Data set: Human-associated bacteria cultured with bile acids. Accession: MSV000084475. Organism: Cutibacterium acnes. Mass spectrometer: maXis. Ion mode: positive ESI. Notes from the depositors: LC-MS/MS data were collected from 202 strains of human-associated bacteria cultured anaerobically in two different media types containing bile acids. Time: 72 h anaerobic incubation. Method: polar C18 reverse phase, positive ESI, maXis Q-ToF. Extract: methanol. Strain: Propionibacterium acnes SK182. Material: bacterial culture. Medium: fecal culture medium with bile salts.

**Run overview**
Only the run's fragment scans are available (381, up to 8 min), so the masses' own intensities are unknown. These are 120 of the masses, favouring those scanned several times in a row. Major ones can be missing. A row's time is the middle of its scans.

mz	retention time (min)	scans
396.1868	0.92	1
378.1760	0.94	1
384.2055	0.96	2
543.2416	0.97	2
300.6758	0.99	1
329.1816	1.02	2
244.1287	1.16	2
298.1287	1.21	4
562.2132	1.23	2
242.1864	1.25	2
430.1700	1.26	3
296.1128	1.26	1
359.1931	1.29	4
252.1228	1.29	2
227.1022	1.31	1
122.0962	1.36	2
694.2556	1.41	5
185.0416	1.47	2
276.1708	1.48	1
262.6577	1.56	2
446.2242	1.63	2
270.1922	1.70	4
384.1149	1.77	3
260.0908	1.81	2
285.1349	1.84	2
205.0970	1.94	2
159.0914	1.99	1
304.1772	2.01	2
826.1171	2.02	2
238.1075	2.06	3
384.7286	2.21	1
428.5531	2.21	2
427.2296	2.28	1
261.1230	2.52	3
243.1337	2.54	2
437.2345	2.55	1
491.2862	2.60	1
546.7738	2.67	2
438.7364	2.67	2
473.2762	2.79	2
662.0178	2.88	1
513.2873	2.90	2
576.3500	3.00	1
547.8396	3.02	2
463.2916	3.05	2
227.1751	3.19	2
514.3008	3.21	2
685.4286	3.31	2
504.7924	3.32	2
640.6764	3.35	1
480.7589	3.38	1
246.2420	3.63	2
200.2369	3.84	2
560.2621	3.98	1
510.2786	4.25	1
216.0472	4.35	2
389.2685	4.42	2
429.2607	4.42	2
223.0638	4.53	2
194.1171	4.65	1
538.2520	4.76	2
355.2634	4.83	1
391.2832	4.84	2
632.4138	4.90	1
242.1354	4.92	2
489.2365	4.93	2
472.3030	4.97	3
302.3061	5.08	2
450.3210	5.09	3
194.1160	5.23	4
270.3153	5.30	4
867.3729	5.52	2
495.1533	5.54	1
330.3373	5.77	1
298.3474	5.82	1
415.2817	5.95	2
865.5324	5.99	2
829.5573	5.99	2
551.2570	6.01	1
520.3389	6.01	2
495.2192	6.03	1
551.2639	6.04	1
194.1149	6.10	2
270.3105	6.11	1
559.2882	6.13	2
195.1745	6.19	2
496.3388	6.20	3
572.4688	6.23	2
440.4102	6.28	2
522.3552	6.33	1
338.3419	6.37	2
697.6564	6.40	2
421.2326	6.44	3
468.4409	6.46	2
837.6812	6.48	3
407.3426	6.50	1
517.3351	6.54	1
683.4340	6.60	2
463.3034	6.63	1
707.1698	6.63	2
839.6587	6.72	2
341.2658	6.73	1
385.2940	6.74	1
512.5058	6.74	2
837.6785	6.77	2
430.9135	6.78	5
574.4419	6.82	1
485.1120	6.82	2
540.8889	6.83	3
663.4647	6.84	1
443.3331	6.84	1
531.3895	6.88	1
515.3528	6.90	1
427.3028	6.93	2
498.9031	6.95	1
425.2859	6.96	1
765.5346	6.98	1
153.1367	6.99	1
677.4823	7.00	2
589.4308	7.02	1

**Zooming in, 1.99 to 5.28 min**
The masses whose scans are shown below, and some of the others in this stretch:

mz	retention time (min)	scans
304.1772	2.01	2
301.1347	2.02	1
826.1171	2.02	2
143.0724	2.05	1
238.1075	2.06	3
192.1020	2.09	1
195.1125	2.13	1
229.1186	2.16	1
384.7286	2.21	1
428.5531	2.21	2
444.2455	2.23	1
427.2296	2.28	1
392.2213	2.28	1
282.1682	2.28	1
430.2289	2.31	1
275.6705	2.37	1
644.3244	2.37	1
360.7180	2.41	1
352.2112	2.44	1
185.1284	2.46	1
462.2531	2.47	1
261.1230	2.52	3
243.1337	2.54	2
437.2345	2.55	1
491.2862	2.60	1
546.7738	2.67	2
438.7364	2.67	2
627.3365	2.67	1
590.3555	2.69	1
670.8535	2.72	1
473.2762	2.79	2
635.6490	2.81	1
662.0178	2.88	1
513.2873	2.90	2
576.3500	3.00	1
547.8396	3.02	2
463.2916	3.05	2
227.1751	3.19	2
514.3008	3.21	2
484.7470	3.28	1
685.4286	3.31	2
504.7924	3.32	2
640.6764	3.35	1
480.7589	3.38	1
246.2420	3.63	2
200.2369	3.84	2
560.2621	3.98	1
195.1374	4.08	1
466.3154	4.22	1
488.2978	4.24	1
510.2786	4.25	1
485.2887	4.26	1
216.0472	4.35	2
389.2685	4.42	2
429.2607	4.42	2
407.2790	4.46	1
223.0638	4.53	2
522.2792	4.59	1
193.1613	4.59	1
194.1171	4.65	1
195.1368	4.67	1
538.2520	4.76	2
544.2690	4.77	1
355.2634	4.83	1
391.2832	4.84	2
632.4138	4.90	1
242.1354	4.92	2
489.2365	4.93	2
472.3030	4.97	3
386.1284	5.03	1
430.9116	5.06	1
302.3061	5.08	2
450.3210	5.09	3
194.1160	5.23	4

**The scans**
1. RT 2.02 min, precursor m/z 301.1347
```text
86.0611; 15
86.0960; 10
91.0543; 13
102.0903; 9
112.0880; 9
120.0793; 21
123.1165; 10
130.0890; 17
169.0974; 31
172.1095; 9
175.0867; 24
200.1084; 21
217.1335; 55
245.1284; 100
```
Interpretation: Fragments with one fitting formula: 123.1165 C9H15+, 91.0543 C7H7+, 86.0960 C5H12N+. Ranked ion formulas (unconfirmed): C17H18FN2O2+, score 0.08.

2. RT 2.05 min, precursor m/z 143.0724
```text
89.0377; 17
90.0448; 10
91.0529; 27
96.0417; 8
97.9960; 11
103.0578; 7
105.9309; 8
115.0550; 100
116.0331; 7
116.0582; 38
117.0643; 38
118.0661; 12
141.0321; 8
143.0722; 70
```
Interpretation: Fragments with one fitting formula: 89.0377 C7H5+.

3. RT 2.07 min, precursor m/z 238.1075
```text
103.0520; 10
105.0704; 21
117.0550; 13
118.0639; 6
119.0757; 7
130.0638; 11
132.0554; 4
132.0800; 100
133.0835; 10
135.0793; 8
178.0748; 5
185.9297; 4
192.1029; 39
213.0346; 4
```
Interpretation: Ion C12H16NO4+, likely [M+H]+ of C12H15NO4; structure open. This scan alone may not settle the call.
Peaks: 105.0704 C8H9+; 117.0550 C5H9O3+; 118.0639 C8H8N+; 130.0638 C9H8N+; 132.0800 C9H10N+; 135.0793 C9H11O+

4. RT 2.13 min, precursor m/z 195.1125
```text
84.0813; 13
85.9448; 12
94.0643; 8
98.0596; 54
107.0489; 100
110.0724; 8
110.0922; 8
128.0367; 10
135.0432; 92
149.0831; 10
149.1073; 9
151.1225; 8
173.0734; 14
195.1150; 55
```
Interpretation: The ion at 98.0596 would be the monomer if this is a proton-bound dimer. Ranked ion formulas (unconfirmed): C10H15N2O2+, score 0.89. Top candidate: [M+H]+ of C10H14N2O2. Assuming C10H15N2O2+: fragments: 151.1225 C9H15N2+, 149.1073 C9H13N2+, 135.0432 C8H7O2+, 107.0489 C7H7O+, 98.0596 C5H8NO+, 94.0643 C6H8N+, 84.0813 C5H10N+.

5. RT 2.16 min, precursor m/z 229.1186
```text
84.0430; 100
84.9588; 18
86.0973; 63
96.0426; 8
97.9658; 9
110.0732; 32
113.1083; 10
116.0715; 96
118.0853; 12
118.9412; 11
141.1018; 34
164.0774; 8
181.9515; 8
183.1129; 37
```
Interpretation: The ion is C10H17N2O4+. This scan alone may not settle the call.

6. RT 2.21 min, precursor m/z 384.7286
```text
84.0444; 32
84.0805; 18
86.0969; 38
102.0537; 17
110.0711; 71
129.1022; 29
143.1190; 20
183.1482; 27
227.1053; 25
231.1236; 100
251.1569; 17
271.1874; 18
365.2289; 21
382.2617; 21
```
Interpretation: Fragments with one fitting formula: 129.1022 C6H13N2O+, 86.0969 C5H12N+, 84.0805 C5H10N+, 84.0444 C4H6NO+. Often a marker: 86.0969 (leucine or isoleucine immonium), 84.0805 (lysine or pipecolate immonium), 84.0444 (glutamate or glutamine fragment); isomers are possible.

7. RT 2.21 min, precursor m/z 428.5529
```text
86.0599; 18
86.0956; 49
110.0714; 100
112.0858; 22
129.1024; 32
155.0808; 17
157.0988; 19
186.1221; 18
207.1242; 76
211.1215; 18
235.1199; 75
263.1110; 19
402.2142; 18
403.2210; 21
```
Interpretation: Fragments with one fitting formula: 129.1024 C6H13N2O+, 112.0858 C5H10N3+, 86.0956 C5H12N+, 86.0599 C4H8NO+. Often a marker: 86.0956 (leucine or isoleucine immonium); isomers are possible.

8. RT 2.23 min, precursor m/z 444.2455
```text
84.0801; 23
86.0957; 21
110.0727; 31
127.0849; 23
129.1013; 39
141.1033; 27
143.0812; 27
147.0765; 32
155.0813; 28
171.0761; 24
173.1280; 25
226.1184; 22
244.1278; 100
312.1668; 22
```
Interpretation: Tentative composition C19H34N5O7+.
Peaks: 84.0801 C5H10N+; 86.0957 C5H12N+; 129.1013 C6H13N2O+; 143.0812 C6H11N2O2+; 147.0765 C5H11N2O3+; 155.0813 C7H11N2O2+; 171.0761 C7H11N2O3+; 173.1280 C8H17N2O2+; 226.1184 C10H16N3O3+; 244.1278 C10H18N3O4+; 312.1668 C13H22N5O4+

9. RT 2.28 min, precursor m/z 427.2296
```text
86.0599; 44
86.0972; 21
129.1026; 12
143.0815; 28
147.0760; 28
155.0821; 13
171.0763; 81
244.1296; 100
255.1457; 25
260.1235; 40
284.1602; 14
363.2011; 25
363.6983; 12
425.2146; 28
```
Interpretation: Fragments with one fitting formula: 147.0760 C5H11N2O3+, 129.1026 C6H13N2O+, 86.0599 C4H8NO+.

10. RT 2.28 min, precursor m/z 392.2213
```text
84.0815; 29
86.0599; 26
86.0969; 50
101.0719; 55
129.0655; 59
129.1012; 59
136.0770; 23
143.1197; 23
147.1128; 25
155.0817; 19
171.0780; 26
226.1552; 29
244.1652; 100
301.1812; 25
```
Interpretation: Fragments with one fitting formula: 129.0655 C5H9N2O2+, 86.0969 C5H12N+, 86.0599 C4H8NO+. Often a marker: 86.0969 (leucine or isoleucine immonium); isomers are possible.

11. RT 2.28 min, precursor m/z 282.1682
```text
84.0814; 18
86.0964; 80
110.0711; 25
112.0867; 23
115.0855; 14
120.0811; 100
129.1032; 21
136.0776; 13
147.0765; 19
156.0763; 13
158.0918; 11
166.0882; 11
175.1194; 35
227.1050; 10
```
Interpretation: Fragments with one fitting formula: 115.0855 C5H11N2O+, 86.0964 C5H12N+, 84.0814 C5H10N+. Often a marker: 86.0964 (leucine or isoleucine immonium), 84.0814 (lysine or pipecolate immonium); isomers are possible.

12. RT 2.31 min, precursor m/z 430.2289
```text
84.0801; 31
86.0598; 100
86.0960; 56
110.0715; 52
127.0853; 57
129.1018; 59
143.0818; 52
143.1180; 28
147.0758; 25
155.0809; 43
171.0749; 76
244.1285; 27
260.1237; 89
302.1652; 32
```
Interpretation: Tentative composition C18H32N5O7+.
Peaks: 84.0801 C5H10N+; 86.0598 C4H8NO+; 86.0960 C5H12N+; 110.0715 C5H8N3+; 129.1018 C6H13N2O+; 143.0818 C6H11N2O2+; 143.1180 C7H15N2O+; 147.0758 C5H11N2O3+; 155.0809 C7H11N2O2+; 171.0749 C5H9N5O2+•; 244.1285 C10H18N3O4+; 260.1237 C10H18N3O5+; 302.1652 C8H24N5O7+

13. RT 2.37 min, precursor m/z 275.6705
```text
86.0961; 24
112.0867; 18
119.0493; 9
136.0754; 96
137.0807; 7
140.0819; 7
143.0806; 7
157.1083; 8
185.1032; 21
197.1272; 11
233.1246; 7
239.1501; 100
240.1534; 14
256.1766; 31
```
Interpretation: No confident match or formula.

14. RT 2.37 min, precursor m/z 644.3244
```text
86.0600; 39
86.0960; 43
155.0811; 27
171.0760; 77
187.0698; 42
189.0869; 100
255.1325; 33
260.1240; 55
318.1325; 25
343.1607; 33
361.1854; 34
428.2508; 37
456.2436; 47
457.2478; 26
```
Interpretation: Ion C27H46N7O11+, likely [M+H]+ of C27H45N7O11; structure open.
Peaks: 86.0600 C4H8NO+; 86.0960 C5H12N+; 155.0811 C7H11N2O2+; 171.0760 C7H11N2O3+; 255.1325 C12H19N2O4+; 457.2478 C17H37N4O10+

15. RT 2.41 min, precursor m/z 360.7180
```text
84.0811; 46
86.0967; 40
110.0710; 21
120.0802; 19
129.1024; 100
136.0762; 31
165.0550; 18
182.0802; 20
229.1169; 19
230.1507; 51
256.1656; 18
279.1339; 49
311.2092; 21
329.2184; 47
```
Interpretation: Fragments with one fitting formula: 136.0762 C8H10NO+, 129.1024 C6H13N2O+, 120.0802 C8H10N+, 86.0967 C5H12N+, 84.0811 C5H10N+. Often a marker: 136.0762 (tyrosine immonium), 120.0802 (phenylalanine immonium), 86.0967 (leucine or isoleucine immonium); isomers are possible.

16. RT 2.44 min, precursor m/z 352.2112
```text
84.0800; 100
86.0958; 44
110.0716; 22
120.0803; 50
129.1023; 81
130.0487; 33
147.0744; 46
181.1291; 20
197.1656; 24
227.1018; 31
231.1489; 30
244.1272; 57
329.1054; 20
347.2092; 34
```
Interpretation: Fragments with one fitting formula: 130.0487 C5H8NO3+, 129.1023 C6H13N2O+, 120.0803 C8H10N+, 86.0958 C5H12N+, 84.0800 C5H10N+. Often a marker: 120.0803 (phenylalanine immonium), 86.0958 (leucine or isoleucine immonium), 84.0800 (lysine or pipecolate immonium); isomers are possible.

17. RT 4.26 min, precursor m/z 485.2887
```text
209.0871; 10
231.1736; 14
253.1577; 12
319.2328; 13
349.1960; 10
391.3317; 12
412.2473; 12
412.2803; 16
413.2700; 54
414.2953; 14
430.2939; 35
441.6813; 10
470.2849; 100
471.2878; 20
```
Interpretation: Tentative composition C27H42NaO6+. This scan alone may not settle the call. Some main peaks are unassigned, so the spectrum may be mixed.

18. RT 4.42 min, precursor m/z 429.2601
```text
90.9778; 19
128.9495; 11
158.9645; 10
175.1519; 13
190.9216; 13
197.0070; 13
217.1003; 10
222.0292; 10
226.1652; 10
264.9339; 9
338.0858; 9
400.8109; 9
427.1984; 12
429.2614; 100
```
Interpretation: Tentative composition C24H38NaO5+. This scan alone may not settle the call.

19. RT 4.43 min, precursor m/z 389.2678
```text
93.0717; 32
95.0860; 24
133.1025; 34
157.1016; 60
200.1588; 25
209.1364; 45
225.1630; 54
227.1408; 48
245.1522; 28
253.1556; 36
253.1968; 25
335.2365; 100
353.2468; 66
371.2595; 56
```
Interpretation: Ion C24H37O4+, likely [M+H]+ of C24H36O4; structure open.

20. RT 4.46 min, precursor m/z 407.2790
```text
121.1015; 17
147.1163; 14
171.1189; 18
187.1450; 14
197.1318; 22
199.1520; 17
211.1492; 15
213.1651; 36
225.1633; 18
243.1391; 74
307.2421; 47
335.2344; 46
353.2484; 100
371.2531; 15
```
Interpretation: [M+H]+ of C24H38O5, probably 3-alpha-7-beta-12-keto, CC(CCC(=O)O)C1CCC2C3C(O)CC4CC(O)CCC4(C)C3CC(=O)C12C.

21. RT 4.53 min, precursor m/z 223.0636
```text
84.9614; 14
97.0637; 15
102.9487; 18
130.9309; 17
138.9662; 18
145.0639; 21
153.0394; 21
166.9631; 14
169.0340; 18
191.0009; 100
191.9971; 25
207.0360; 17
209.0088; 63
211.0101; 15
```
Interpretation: Tentative composition C9H19S3+. This scan alone may not settle the call. Some main peaks are unassigned, so the spectrum may be mixed.

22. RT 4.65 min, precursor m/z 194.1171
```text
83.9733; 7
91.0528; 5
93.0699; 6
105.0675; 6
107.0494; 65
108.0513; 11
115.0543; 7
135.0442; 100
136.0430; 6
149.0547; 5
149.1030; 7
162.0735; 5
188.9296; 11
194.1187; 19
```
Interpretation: The ion is C11H16NO2+. This scan alone may not settle the call.
Possible structures for C11H16NO2 [M]+ (probability): (4-carboxyphenyl)methyl-trimethylazanium, C[N+](C)(C)Cc1ccc(C(=O)O)cc1, p=0.24; something else, p=0.76
Peaks: 93.0699 C7H9+; 107.0494 C7H7O+ (loss of C4H9NO); 115.0543 C9H7+; 135.0442 C8H7O2+ (loss of C3H9N); 194.1187 precursor

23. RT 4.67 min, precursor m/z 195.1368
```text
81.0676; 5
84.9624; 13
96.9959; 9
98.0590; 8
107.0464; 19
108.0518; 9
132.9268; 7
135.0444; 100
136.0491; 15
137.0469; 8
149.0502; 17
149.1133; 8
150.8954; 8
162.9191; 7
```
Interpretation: Tentative composition C12H19O2+. This scan alone may not settle the call. Some main peaks are unassigned, so the spectrum may be mixed.

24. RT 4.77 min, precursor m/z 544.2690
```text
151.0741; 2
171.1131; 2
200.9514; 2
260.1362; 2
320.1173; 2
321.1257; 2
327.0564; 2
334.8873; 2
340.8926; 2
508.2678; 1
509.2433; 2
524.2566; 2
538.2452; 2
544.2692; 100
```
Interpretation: Tentative composition C31H39NNaO6+. This scan alone may not settle the call.

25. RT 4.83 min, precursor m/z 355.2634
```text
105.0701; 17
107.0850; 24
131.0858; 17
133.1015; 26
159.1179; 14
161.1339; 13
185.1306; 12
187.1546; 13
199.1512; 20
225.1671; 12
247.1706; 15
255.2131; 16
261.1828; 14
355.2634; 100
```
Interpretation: The ion is C24H35O2+.

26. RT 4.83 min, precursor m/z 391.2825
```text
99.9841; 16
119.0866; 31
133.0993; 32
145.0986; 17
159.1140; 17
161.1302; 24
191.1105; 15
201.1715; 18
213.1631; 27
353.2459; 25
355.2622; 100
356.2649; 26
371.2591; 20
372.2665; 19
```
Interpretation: Tentative composition C24H39O4+.

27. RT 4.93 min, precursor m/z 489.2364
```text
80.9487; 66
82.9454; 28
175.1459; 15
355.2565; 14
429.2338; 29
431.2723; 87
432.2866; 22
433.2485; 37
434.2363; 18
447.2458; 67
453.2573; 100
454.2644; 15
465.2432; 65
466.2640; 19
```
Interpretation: Precursor loses HCl to 453.2573.

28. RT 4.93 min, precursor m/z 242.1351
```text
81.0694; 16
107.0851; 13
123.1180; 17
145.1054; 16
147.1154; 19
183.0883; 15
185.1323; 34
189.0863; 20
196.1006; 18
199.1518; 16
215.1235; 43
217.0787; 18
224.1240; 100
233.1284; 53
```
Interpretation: Precursor loses H2O to 224.1240, HCN to 215.1235.

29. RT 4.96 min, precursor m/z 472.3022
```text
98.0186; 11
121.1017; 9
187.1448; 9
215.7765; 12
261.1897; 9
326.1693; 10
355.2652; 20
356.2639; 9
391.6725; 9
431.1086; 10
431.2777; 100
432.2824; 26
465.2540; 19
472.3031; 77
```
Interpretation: Tentative composition C26H43NNaO5+. This scan alone may not settle the call.
Possible structures for C26H43NO5 [M+Na]+ (probability): glycodeoxycholic acid, CC(CCC(=O)NCC(=O)O)C1CCC2C3CCC4CC(O)CCC4(C)C3CC(O)C12C, p=0.23; CC(CCC(=O)O)C1CCC2C3CCC4CC(OC(=O)CN)CCC4(C)C3CC(O)C12C, p=0.05; something else, p=0.72
Peaks: 121.1017 C9H13+; 472.3031 precursor

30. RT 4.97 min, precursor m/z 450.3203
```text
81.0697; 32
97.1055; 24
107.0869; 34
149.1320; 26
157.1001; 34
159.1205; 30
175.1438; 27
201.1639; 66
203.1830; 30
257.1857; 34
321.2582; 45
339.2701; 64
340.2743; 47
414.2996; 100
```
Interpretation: Ion C26H44NO5+, likely [M+H]+ of C26H43NO5; structure open.

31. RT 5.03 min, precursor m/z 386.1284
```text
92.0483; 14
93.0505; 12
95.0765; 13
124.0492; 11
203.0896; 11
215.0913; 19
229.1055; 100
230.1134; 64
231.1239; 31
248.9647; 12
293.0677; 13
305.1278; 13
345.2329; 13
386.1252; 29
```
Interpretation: Ion C18H20N5O3S+, likely [M+H]+ of C18H19N5O3S; structure open.

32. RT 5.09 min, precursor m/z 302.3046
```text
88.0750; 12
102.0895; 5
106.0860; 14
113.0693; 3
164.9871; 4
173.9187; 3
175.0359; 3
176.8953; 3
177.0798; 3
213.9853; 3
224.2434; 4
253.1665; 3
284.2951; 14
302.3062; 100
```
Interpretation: The ion is C18H40NO2+.

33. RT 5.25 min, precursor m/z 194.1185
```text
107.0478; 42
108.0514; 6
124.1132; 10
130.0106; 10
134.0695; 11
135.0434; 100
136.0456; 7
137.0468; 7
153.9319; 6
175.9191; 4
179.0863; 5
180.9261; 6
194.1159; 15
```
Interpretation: The ion is C11H16NO2+. This scan alone may not settle the call.
Peaks: 135.0434 C8H7O2+ (loss of C3H9N); 194.1159 precursor

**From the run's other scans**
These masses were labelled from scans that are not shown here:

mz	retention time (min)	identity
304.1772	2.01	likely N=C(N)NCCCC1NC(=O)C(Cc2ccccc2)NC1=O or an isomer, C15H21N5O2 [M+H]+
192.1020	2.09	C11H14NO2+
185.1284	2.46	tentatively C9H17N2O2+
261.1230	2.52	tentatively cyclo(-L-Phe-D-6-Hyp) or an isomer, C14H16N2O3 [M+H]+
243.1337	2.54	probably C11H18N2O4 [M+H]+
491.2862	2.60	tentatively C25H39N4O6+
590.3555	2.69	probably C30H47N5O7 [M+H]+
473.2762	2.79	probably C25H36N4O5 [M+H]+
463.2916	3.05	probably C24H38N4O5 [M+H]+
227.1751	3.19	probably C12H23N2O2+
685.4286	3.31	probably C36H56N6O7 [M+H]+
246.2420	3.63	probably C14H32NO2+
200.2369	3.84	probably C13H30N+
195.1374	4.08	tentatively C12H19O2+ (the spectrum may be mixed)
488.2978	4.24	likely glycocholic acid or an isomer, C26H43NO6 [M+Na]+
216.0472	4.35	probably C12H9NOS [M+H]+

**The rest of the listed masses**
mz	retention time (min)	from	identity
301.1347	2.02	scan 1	unlabelled
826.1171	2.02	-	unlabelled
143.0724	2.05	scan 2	unlabelled
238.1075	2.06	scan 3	probably C12H15NO4 [M+H]+
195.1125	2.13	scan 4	unlabelled
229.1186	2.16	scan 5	probably C10H17N2O4+
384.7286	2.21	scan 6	unlabelled
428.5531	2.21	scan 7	unlabelled
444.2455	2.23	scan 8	tentatively C19H34N5O7+
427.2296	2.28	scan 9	unlabelled
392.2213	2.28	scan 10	unlabelled
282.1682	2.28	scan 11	unlabelled
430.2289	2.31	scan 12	tentatively C18H32N5O7+
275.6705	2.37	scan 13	unlabelled
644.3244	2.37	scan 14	probably C27H45N7O11 [M+H]+
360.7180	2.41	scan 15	unlabelled
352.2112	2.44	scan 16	unlabelled
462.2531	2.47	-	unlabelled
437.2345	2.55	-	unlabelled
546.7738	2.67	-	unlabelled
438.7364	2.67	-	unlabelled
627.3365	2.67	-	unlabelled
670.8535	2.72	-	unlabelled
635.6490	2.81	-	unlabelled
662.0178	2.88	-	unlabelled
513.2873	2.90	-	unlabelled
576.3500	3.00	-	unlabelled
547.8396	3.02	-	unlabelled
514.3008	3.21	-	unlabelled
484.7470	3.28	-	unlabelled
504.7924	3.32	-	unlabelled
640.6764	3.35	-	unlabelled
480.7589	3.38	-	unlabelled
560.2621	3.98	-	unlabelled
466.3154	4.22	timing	probably [M+H]+ of the molecule that gives 488.2978 (likely glycocholic acid or an isomer)
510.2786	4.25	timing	probably [M+2Na-H]+ of the molecule that gives 488.2978 (likely glycocholic acid or an isomer)
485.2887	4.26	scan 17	tentatively C27H42NaO6+ (the spectrum may be mixed)
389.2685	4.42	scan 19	probably C24H36O4 [M+H]+
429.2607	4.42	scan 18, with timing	probably [M+Na]+ of the molecule that gives 407.2790 (likely 3-alpha-7-beta-12-keto)
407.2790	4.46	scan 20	likely 3-alpha-7-beta-12-keto, C24H38O5 [M+H]+
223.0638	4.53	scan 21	tentatively C9H19S3+ (the spectrum may be mixed)
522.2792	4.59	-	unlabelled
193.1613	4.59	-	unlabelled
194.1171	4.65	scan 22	probably C11H16NO2+
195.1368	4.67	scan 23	tentatively C12H19O2+ (the spectrum may be mixed)
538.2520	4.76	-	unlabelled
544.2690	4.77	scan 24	tentatively C31H39NNaO6+
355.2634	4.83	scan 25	probably C24H35O2+
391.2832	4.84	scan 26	tentatively C24H39O4+
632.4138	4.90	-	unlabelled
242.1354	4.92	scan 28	unlabelled
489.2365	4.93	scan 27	unlabelled
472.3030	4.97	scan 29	tentatively C26H43NNaO5+
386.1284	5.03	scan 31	probably C18H19N5O3S [M+H]+
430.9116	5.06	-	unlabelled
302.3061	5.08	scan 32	probably C18H40NO2+
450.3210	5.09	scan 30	probably C26H43NO5 [M+H]+
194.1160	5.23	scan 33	probably C11H16NO2+

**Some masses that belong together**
- At 4.24 min, 3 masses probably come from one molecule, likely glycocholic acid or an isomer (C26H43NO6): 488.2978 [M+Na]+, 466.3154 [M+H]+ and 510.2786 [M+2Na-H]+.
- At 4.46 min, 2 masses probably come from one molecule, likely 3-alpha-7-beta-12-keto (C24H38O5): 407.2790 [M+H]+ and 429.2607 [M+Na]+.